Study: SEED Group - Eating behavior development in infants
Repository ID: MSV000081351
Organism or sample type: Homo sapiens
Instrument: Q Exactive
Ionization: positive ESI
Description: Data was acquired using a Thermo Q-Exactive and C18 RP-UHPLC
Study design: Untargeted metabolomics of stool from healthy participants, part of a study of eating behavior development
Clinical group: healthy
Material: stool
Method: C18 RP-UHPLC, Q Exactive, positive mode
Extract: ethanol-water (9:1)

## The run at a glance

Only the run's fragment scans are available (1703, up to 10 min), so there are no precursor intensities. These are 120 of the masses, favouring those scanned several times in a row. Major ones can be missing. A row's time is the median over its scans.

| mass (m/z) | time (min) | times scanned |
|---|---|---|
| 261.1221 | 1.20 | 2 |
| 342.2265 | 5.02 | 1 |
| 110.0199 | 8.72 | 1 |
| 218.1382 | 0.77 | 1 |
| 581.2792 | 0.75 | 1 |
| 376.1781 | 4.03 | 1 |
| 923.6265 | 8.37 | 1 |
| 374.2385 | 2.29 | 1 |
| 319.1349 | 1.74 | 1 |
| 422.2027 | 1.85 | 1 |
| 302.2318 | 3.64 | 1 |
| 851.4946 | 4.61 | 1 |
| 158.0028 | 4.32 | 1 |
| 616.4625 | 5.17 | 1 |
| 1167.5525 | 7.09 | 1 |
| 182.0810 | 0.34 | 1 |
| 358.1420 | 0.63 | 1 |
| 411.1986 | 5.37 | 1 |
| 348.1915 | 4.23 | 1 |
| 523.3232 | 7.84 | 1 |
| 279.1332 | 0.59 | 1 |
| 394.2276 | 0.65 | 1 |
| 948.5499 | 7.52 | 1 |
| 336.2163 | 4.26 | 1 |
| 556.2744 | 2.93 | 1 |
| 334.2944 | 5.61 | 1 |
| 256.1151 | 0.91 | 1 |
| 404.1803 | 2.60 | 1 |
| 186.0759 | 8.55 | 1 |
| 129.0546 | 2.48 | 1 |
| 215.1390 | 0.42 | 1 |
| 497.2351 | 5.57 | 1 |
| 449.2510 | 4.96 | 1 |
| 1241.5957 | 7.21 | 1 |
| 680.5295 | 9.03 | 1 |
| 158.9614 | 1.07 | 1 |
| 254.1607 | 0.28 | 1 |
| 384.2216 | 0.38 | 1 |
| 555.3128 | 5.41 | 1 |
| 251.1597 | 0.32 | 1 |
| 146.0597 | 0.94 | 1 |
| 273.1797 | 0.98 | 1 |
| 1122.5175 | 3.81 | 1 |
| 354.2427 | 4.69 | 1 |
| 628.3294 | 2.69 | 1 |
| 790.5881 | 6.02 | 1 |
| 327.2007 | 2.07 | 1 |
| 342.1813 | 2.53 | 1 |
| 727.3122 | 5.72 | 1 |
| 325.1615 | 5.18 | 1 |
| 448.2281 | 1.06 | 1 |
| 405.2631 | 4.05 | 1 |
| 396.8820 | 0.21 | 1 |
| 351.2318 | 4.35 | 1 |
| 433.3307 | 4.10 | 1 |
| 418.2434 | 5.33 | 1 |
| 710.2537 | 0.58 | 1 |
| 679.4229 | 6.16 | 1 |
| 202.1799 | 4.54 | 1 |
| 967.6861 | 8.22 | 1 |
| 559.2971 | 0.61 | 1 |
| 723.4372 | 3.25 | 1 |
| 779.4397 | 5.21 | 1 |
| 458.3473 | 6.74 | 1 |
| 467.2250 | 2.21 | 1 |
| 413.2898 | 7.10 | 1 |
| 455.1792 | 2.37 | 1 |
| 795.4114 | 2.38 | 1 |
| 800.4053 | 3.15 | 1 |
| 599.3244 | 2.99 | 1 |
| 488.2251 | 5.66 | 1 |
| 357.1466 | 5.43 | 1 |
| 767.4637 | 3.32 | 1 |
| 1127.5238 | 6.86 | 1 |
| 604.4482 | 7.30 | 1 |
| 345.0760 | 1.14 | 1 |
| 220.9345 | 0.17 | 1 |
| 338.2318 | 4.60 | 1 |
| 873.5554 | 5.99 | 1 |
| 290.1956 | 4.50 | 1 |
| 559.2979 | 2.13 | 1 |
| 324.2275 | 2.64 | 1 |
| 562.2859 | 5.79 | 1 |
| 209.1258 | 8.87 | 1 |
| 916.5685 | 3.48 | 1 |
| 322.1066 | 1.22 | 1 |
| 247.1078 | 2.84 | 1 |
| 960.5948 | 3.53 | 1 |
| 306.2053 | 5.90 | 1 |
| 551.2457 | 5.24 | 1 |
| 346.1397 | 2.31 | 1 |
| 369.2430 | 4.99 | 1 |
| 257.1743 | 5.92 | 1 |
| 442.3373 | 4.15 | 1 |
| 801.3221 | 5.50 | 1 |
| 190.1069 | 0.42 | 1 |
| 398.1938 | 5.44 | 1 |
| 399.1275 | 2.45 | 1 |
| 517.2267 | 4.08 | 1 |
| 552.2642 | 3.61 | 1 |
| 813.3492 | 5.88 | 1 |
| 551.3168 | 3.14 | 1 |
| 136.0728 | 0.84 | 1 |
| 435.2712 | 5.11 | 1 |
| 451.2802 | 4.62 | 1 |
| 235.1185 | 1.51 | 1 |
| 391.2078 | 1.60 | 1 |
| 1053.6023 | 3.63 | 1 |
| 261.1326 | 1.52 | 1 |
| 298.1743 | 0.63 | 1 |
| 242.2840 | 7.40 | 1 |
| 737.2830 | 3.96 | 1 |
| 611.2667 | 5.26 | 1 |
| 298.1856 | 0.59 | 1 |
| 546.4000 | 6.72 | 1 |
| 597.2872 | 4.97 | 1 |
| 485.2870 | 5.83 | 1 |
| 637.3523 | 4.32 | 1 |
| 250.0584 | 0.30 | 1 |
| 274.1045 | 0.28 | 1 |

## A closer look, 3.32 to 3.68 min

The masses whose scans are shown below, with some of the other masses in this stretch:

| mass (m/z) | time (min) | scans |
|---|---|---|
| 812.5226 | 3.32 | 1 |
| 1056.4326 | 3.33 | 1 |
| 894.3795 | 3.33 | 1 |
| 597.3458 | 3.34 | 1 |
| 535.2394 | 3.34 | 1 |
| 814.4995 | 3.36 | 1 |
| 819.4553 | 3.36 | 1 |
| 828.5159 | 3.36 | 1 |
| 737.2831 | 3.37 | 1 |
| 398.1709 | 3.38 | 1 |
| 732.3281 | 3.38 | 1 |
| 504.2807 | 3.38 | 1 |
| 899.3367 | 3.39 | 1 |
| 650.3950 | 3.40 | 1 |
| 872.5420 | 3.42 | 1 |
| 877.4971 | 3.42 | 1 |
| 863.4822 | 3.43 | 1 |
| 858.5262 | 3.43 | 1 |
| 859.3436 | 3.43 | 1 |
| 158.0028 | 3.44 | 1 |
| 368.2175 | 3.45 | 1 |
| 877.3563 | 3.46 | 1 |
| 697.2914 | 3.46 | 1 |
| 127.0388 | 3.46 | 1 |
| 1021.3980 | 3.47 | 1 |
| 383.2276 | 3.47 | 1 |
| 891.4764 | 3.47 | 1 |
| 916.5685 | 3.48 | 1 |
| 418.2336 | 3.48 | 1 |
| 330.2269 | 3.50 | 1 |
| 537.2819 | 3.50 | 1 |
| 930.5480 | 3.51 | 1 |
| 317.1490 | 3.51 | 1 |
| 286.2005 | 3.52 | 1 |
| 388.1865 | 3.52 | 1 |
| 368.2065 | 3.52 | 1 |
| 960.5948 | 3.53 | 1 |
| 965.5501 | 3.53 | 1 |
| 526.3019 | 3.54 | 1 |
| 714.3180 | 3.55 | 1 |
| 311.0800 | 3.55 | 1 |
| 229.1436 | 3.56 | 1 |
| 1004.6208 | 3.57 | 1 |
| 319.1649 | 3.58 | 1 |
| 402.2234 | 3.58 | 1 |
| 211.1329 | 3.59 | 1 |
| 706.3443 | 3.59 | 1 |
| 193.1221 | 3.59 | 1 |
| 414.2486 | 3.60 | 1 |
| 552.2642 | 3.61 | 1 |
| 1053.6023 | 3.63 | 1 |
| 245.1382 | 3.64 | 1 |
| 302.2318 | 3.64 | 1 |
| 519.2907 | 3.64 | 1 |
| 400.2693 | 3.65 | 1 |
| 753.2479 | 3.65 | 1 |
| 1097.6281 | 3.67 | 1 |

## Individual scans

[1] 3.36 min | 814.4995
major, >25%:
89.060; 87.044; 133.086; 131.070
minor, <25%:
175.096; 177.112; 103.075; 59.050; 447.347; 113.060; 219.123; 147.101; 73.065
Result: Likely formula C35H72O19 ([M+NH4]+, ion C35H76NO19+). This scan alone may not settle the call. Estimated probability 0.83.
Peak assignments: 59.050 C3H7O+; 87.044 C4H7O2+; 89.060 C4H9O2+; 103.075 C5H11O2+; 113.060 C6H9O2+; 131.070 C6H11O3+; 175.096 C8H15O4+; 177.112 C8H17O4+; 219.123 C10H19O5+; 447.347 C28H47O4+
Ranked candidates for C35H72O19 [M+NH4]+: OCCOCCOCCOCCOCCOCCOCCOCCOCCOCCOCCOCCOCCOCCOCCOCCOCC(O)CO (in silico): 0.06; OCCOCCOCCOCCOCC(COCCOCCOCCO)(COCCOCCOCCOCCO)COCCOCCOCCOCCO: 0.04; none of these: 0.90

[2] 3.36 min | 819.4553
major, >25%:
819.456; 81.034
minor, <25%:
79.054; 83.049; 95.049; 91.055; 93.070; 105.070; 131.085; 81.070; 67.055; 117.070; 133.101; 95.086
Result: Elutes with scan 1, and together they fit one molecule, C35H72O19, as [M+NH4]+ there and [M+Na]+ here. Without that clue: Small ions: 131.085 C10H11+, 117.070 C9H9+, 105.070 C8H9+, 95.086 C7H11+, 95.049 C6H7O+, 93.070 C7H9+, 91.055 C7H7+, 83.049 C5H7O+, 81.070 C6H9+, 81.034 C5H5O+, 79.054 C6H7+, 67.055 C5H7+. Often a marker: 91.055 (benzyl or tropylium); isomers are possible.

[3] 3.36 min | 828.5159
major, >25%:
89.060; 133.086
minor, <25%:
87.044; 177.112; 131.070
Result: [M+NH4]+ of C36H74O19, probably OCCOCCOCCOCCOCCOCCOCCOCCOCCOCCOCCOCCOCCOCCOCCOCCOCCOCCO. Estimated probability 0.70. Likely class: Organooxygen compounds.
Peak assignments: 87.044 C4H7O2+; 89.060 C4H9O2+ from *CCOCCO; 131.070 C6H11O3+; 177.112 C8H17O4+ from *CCOCCOCCOCCO
Ranked candidates for C36H74O19 [M+NH4]+: OCCOCCOCCOCCOCCOCCOCCOCCOCCOCCOCCOCCOCCOCCOCCOCCOCCOCCO: 0.70; none of these: 0.30

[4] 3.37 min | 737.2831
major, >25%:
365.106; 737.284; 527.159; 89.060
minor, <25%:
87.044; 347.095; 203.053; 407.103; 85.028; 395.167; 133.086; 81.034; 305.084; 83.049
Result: Tentative composition C30H50NaO19+. Another ion of the same compound would help confirm this. Estimated probability 0.72.
Peak assignments: 81.034 C5H5O+; 83.049 C5H7O+; 85.028 C4H5O2+; 87.044 C4H7O2+; 89.060 C4H9O2+; 203.053 C6H12NaO6+; 305.084 C10H18NaO9+; 347.095 C12H20NaO10+; 365.106 C12H22NaO11+; 395.167 C18H28NaO8+; 407.103 C12H23O15+; 737.284 precursor

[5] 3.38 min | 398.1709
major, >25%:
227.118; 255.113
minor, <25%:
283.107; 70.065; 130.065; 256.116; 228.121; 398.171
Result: Likely formula C21H23N3O5 ([M+H]+, ion C21H24N3O5+). Estimated probability 0.95. Likely class: Carboxylic acids and derivatives.
Peak assignments: 70.065 C4H8N+; 130.065 C9H8N+; 227.118 C14H15N2O+; 255.113 C15H15N2O2+; 283.107 C16H15N2O3+; 398.171 precursor

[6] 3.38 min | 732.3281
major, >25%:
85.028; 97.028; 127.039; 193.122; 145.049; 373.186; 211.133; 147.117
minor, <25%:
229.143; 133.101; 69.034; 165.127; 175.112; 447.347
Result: Likely formula C30H50O19 ([M+NH4]+, ion C30H54NO19+). Estimated probability 0.95.
Peak assignments: 69.034 C4H5O+; 85.028 C4H5O2+; 97.028 C5H5O2+; 127.039 C6H7O3+; 145.049 C6H9O4+; 147.117 C11H15+; 165.127 C11H17O+; 175.112 C12H15O+; 193.122 C12H17O2+; 211.133 C12H19O3+; 229.143 C12H21O4+; 373.186 C18H29O8+

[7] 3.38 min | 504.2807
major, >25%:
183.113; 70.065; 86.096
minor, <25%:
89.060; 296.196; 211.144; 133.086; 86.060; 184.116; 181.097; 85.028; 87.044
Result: Tentative composition C25H38N5O6+. Estimated probability 0.75.
Peak assignments: 70.065 C4H8N+; 86.060 C4H8NO+; 86.096 C5H12N+; 183.113 C9H15N2O2+; 211.144 C11H19N2O2+; 296.196 C15H26N3O3+

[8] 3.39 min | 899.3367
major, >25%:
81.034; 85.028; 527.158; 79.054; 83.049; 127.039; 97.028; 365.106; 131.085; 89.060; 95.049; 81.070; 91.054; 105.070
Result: Tentative composition C36H60NaO24+. Another ion of the same compound would help confirm this. Estimated probability 0.71.
Peak assignments: 79.054 C6H7+; 81.034 C5H5O+; 81.070 C6H9+; 83.049 C5H7O+; 85.028 C4H5O2+; 89.060 C4H9O2+; 91.054 C7H7+; 95.049 C6H7O+; 97.028 C5H5O2+; 105.070 C8H9+; 127.039 C6H7O3+; 131.085 C10H11+; 365.106 C12H22NaO11+; 527.158 C18H32NaO16+

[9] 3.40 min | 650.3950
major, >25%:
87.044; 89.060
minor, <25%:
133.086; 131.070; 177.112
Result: [M+NH4]+ of C28H56O15, probably CC(=O)OCCOCCOCCOCCOCCOCCOCCOCCOCCOCCOCCOCCOCCO. Estimated probability 0.75. Likely class: Carboxylic acids and derivatives.
Peak assignments: 87.044 C4H7O2+; 89.060 C4H9O2+; 131.070 C6H11O3+
Ranked candidates for C28H56O15 [M+NH4]+: CC(=O)OCCOCCOCCOCCOCCOCCOCCOCCOCCOCCOCCOCCOCCO: 0.75; none of these: 0.25

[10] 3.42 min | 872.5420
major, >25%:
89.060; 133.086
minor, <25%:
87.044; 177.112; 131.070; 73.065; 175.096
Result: [M+NH4]+ of C38H78O20, probably OCCOCCOCCOCCOCCOCCOCCOCCOCCOCCOCCOCCOCCOCCOCCOCCOCCOCCOCCO. Estimated probability 0.73. Likely class: Organooxygen compounds.
Peak assignments: 87.044 C4H7O2+; 89.060 C4H9O2+ from *CCOCCO; 131.070 C6H11O3+; 177.112 C8H17O4+ from *CCOCCOCCOCCO
Ranked candidates for C38H78O20 [M+NH4]+: OCCOCCOCCOCCOCCOCCOCCOCCOCCOCCOCCOCCOCCOCCOCCOCCOCCOCCOCCO: 0.73; none of these: 0.27

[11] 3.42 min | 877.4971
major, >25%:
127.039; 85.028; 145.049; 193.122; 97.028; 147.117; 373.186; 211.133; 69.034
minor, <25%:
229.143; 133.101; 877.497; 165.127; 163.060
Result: Appears at about the same time as scan 10, and the two masses fit one molecule, C38H78O20, as [M+NH4]+ there and [M+Na]+ here. [M+Na]+ of C38H78O20; best candidate, uncertain: OCCOCCOCCOCCOCCOCCOCCOCCOCCOCCOCCOCCOCCOCCOCCOCCOCCOCCOCCO. Estimated probability 0.68. Likely class: Organooxygen compounds. Another ion of the same compound would help confirm this.
Peak assignments: 69.034 C4H5O+; 85.028 C4H5O2+; 97.028 C5H5O2+; 127.039 C6H7O3+; 145.049 C6H9O4+; 147.117 C11H15+; 163.060 C6H11O5+; 165.127 C11H17O+; 193.122 C12H17O2+; 211.133 C12H19O3+; 229.143 C12H21O4+; 373.186 C18H29O8+; 877.497 precursor

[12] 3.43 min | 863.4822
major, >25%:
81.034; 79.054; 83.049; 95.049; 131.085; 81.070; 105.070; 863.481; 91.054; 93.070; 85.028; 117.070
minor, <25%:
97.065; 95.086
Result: Small ions: 131.085 C10H11+, 117.070 C9H9+, 105.070 C8H9+, 97.065 C6H9O+, 95.086 C7H11+, 95.049 C6H7O+, 93.070 C7H9+, 91.054 C7H7+, 85.028 C4H5O2+, 83.049 C5H7O+, 81.070 C6H9+, 81.034 C5H5O+, 79.054 C6H7+. Often a marker: 91.054 (benzyl or tropylium); isomers are possible.

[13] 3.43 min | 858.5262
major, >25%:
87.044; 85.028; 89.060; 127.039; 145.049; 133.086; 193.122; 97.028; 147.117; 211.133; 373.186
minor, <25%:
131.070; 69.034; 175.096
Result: Small ions: 147.117 C11H15+, 145.049 C6H9O4+, 131.070 C6H11O3+, 127.039 C6H7O3+, 97.028 C5H5O2+, 89.060 C4H9O2+, 87.044 C4H7O2+, 85.028 C4H5O2+, 69.034 C4H5O+. Often a marker: 89.060 (polyethylene glycol unit); isomers are possible.

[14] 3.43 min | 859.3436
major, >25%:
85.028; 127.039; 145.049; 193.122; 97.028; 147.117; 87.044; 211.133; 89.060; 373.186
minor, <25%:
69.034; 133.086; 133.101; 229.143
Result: Small ions: 147.117 C11H15+, 145.049 C6H9O4+, 127.039 C6H7O3+, 97.028 C5H5O2+, 89.060 C4H9O2+, 87.044 C4H7O2+, 85.028 C4H5O2+, 69.034 C4H5O+. Often a marker: 89.060 (polyethylene glycol unit); isomers are possible.

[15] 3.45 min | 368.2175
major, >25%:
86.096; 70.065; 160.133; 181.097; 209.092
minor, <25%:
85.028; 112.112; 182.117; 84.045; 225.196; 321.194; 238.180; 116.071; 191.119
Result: Tentative composition C18H30N3O5+. Estimated probability 0.80.
Peak assignments: 70.065 C4H8N+; 84.045 C4H6NO+; 85.028 C4H5O2+; 86.096 C5H12N+; 112.112 C7H14N+; 116.071 C5H10NO2+; 160.133 C8H18NO2+; 181.097 C9H13N2O2+; 182.117 C10H16NO2+; 209.092 C10H13N2O3+; 225.196 C13H25N2O+; 238.180 C14H24NO2+

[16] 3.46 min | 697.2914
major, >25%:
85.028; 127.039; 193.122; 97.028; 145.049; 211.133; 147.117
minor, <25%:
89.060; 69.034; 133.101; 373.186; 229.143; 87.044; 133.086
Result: Appears at about the same time as scan 6, and the two masses fit one molecule, C30H50O19, as [M+NH4]+ there and [M+H-H2O]+ here. So this ion is probably C30H49O18+.
Peak assignments: 69.034 C4H5O+; 85.028 C4H5O2+; 87.044 C4H7O2+; 89.060 C4H9O2+; 97.028 C5H5O2+; 127.039 C6H7O3+; 145.049 C6H9O4+; 147.117 C11H15+; 193.122 C12H17O2+; 211.133 C12H19O3+; 229.143 C12H21O4+; 373.186 C18H29O8+

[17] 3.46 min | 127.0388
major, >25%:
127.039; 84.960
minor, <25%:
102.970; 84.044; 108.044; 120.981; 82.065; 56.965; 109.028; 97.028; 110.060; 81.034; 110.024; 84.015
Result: The ion is C6H7O3+.

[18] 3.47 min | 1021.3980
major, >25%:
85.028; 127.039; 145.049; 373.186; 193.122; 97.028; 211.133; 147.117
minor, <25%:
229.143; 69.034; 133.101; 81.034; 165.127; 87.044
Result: Small ions: 165.127 C11H17O+, 147.117 C11H15+, 145.049 C6H9O4+, 127.039 C6H7O3+, 97.028 C5H5O2+, 87.044 C4H7O2+, 85.028 C4H5O2+, 81.034 C5H5O+, 69.034 C4H5O+.

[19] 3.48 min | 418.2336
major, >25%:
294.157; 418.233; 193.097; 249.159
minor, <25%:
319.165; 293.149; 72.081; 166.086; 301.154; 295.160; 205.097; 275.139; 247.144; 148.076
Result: Formula only (level 4): C22H31N3O5, [M+H]+.
Peak assignments: 72.081 C4H10N+; 148.076 C9H10NO+; 166.086 C9H12NO2+; 193.097 C10H13N2O2+; 205.097 C11H13N2O2+; 247.144 C14H19N2O2+; 249.159 C14H21N2O2+; 275.139 C15H19N2O3+; 293.149 C15H21N2O4+; 294.157 C15H22N2O4+•; 301.154 C17H21N2O3+; 319.165 C17H23N2O4+ (loss of C5H9NO); 418.233 precursor

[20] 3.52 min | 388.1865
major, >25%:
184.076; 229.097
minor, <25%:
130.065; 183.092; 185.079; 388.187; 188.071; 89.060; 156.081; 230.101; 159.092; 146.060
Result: Formula only (level 4): C20H25N3O5, [M+H]+.
Peak assignments: 130.065 C9H8N+; 156.081 C11H10N+; 183.092 C12H11N2+; 184.076 C12H10NO+; 188.071 C11H10NO2+; 229.097 C13H13N2O2+; 388.187 precursor

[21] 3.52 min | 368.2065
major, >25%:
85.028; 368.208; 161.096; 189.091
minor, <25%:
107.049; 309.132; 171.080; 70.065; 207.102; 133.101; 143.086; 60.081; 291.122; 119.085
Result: Candidate ion formulas, none certain: C19H30NO6+ 0.86. Under C19H30NO6+: fragments: 309.132 C16H21O6+, 291.122 C16H19O5+, 207.102 C12H15O3+, 189.091 C12H13O2+, 171.080 C12H11O+, 161.096 C11H13O+, 143.086 C11H11+, 119.085 C9H11+, 107.049 C7H7O+, 85.028 C4H5O2+. Precursor loses C3H9N to 309.132.

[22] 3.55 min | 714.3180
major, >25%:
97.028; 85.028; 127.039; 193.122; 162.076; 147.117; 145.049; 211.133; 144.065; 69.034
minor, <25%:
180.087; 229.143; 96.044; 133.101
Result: Tentative composition C30H52NO18+. Estimated probability 0.76.
Peak assignments: 69.034 C4H5O+; 85.028 C4H5O2+; 96.044 C5H6NO+; 97.028 C5H5O2+; 127.039 C6H7O3+; 144.065 C6H10NO3+; 145.049 C6H9O4+; 147.117 C11H15+; 162.076 C6H12NO4+; 180.087 C6H14NO5+; 193.122 C12H17O2+; 211.133 C12H19O3+; 229.143 C12H21O4+

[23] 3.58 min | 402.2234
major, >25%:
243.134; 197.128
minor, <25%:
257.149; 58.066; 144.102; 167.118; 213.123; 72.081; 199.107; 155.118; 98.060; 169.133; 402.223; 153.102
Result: The ion is C18H32N3O7+. Estimated probability 0.98. Likely class: Carboxylic acids and derivatives.
Peak assignments: 58.066 C3H8N+; 72.081 C4H10N+; 98.060 C5H8NO+; 144.102 C7H14NO2+; 153.102 C8H13N2O+; 155.118 C8H15N2O+; 167.118 C9H15N2O+; 169.133 C9H17N2O+; 197.128 C10H17N2O2+; 199.107 C9H15N2O3+; 213.123 C10H17N2O3+; 243.134 C11H19N2O4+; 257.149 C12H21N2O4+; 402.223 precursor

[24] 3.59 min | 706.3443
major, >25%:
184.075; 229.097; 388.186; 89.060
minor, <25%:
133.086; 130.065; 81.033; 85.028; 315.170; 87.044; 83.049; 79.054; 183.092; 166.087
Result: Small ions: 166.087 C9H12NO2+, 130.065 C9H8N+, 89.060 C4H9O2+, 87.044 C4H7O2+, 85.028 C4H5O2+, 83.049 C5H7O+, 81.033 C5H5O+, 79.054 C6H7+. Often a marker: 89.060 (polyethylene glycol unit); isomers are possible.

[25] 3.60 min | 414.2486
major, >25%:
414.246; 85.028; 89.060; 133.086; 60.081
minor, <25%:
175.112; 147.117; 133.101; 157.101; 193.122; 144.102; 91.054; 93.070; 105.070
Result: A weak lead: CAR 14:3;O3, C21H35NO7, [M+H]+. Estimated probability 0.51.
Peak assignments: 60.081 C3H10N+; 85.028 C4H5O2+; 89.060 C4H9O2+; 91.054 C7H7+; 93.070 C7H9+; 105.070 C8H9+; 144.102 C7H14NO2+; 147.117 C11H15+; 157.101 C12H13+; 175.112 C12H15O+; 193.122 C12H17O2+; 414.246 precursor

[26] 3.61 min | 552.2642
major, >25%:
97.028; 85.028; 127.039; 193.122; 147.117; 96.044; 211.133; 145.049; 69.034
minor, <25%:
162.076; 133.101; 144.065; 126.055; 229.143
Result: The ion is C24H42NO13+. Estimated probability 1.00.
Peak assignments: 69.034 C4H5O+; 85.028 C4H5O2+; 97.028 C5H5O2+; 127.039 C6H7O3+; 145.049 C6H9O4+; 147.117 C11H15+; 162.076 C6H12NO4+; 193.122 C12H17O2+; 211.133 C12H19O3+; 229.143 C12H21O4+

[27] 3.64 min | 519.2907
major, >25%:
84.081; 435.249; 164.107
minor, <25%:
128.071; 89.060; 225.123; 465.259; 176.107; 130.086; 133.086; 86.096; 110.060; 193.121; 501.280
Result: Likely formula C24H42N2O10 ([M+H]+, ion C24H43N2O10+). Estimated probability 0.92. Likely class: Carboxylic acids and derivatives.
Peak assignments: 84.081 C5H10N+; 86.096 C5H12N+; 89.060 C4H9O2+; 110.060 C6H8NO+; 128.071 C6H10NO2+; 130.086 C6H12NO2+; 164.107 C10H14NO+; 176.107 C11H14NO+; 225.123 C11H17N2O3+; 435.249 C23H35N2O6+; 465.259 C24H37N2O7+ (loss of 3 H2O); 501.280 C24H41N2O9+ (loss of H2O)

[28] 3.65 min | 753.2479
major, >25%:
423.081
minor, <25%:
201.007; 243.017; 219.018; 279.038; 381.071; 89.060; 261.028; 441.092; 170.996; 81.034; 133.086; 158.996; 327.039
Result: Small ions: 89.060 C4H9O2+, 81.034 C5H5O+.

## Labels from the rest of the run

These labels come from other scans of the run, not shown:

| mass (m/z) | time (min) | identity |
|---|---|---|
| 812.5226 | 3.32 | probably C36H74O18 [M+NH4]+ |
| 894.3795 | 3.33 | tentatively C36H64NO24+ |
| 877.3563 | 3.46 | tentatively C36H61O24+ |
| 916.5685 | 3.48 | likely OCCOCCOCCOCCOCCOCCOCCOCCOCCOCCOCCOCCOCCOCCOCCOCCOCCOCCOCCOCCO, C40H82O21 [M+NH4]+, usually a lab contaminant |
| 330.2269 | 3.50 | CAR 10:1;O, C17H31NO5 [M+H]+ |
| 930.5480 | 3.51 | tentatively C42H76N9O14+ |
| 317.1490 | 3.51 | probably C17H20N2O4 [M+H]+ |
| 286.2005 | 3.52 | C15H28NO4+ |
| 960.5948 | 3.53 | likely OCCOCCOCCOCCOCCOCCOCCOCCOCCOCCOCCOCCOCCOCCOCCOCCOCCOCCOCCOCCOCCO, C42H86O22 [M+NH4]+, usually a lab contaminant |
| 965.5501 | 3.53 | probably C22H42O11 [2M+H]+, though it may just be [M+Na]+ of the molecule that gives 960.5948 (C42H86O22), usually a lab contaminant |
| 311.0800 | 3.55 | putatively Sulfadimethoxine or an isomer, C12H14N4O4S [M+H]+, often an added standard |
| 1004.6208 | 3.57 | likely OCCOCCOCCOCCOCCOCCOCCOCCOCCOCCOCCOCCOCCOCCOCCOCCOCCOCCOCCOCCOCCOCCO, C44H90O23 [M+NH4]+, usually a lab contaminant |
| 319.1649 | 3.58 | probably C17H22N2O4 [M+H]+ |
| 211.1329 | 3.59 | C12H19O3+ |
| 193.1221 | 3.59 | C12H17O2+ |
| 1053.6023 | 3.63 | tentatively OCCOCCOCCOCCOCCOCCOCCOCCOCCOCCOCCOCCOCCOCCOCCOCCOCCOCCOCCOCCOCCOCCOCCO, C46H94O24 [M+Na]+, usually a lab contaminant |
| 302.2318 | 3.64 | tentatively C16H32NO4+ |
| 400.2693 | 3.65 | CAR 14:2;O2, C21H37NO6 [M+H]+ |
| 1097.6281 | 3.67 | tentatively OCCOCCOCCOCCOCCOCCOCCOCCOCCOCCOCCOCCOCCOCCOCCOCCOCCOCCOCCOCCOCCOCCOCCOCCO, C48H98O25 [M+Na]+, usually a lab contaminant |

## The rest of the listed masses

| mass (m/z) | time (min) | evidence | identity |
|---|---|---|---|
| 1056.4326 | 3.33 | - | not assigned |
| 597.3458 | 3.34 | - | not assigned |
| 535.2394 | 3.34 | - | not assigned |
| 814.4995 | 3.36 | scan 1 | probably C35H72O19 [M+NH4]+ |
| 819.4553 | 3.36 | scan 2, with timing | probably [M+Na]+ of the molecule that gives 814.4995 (C35H72O19) |
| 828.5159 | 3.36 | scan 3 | likely OCCOCCOCCOCCOCCOCCOCCOCCOCCOCCOCCOCCOCCOCCOCCOCCOCCOCCO, C36H74O19 [M+NH4]+, usually a lab contaminant |
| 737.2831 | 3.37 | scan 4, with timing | probably [M+Na]+ of the molecule that gives 732.3281 (C30H50O19) |
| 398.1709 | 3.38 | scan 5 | probably C21H23N3O5 [M+H]+ |
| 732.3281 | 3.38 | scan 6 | probably C30H50O19 [M+NH4]+ |
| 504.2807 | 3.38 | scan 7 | tentatively C25H38N5O6+ |
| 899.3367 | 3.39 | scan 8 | tentatively C36H60NaO24+ |
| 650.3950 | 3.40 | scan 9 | likely CC(=O)OCCOCCOCCOCCOCCOCCOCCOCCOCCOCCOCCOCCOCCO, C28H56O15 [M+NH4]+, usually a lab contaminant |
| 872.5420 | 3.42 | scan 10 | likely OCCOCCOCCOCCOCCOCCOCCOCCOCCOCCOCCOCCOCCOCCOCCOCCOCCOCCOCCO, C38H78O20 [M+NH4]+, usually a lab contaminant |
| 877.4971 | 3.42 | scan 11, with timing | probably [M+Na]+ of the molecule that gives 872.5420 (C38H78O20), usually a lab contaminant |
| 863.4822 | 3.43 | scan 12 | not assigned |
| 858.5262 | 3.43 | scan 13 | not assigned |
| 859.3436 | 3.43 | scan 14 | not assigned |
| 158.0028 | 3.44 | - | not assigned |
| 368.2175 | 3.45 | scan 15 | tentatively C18H30N3O5+ |
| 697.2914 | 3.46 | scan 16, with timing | probably [M+H-H2O]+ of the molecule that gives 732.3281 (C30H50O19) |
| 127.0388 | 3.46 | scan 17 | probably C6H7O3+ |
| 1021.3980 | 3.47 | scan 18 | not assigned |
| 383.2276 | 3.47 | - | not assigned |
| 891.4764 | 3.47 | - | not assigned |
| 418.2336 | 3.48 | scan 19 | probably C22H31N3O5 [M+H]+ |
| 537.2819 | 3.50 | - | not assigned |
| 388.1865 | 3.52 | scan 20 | probably C20H25N3O5 [M+H]+ |
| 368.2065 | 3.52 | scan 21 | not assigned |
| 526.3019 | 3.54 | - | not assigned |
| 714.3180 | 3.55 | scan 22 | tentatively C30H52NO18+ |
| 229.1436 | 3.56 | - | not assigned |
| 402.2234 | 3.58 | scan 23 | C18H32N3O7+ |
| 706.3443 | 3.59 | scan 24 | not assigned |
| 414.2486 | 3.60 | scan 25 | tentatively CAR 14:3;O3, C21H35NO7 [M+H]+ |
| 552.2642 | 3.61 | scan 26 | C24H42NO13+ |
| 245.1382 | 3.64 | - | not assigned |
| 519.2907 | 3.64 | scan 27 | probably C24H42N2O10 [M+H]+ |
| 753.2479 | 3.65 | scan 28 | not assigned |

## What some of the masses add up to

- At 3.36 min, 2 masses probably come from one molecule, C35H72O19: 814.4995 [M+NH4]+ and 819.4553 [M+Na]+.
- At 3.38 min, 3 masses probably come from one molecule, C30H50O19: 732.3281 [M+NH4]+, 737.2831 [M+Na]+ and 697.2914 [M+H-H2O]+.
- At 3.42 min, 2 masses probably come from one molecule, likely OCCOCCOCCOCCOCCOCCOCCOCCOCCOCCOCCOCCOCCOCCOCCOCCOCCOCCOCCO (C38H78O20), usually a lab contaminant: 872.5420 [M+NH4]+ and 877.4971 [M+Na]+.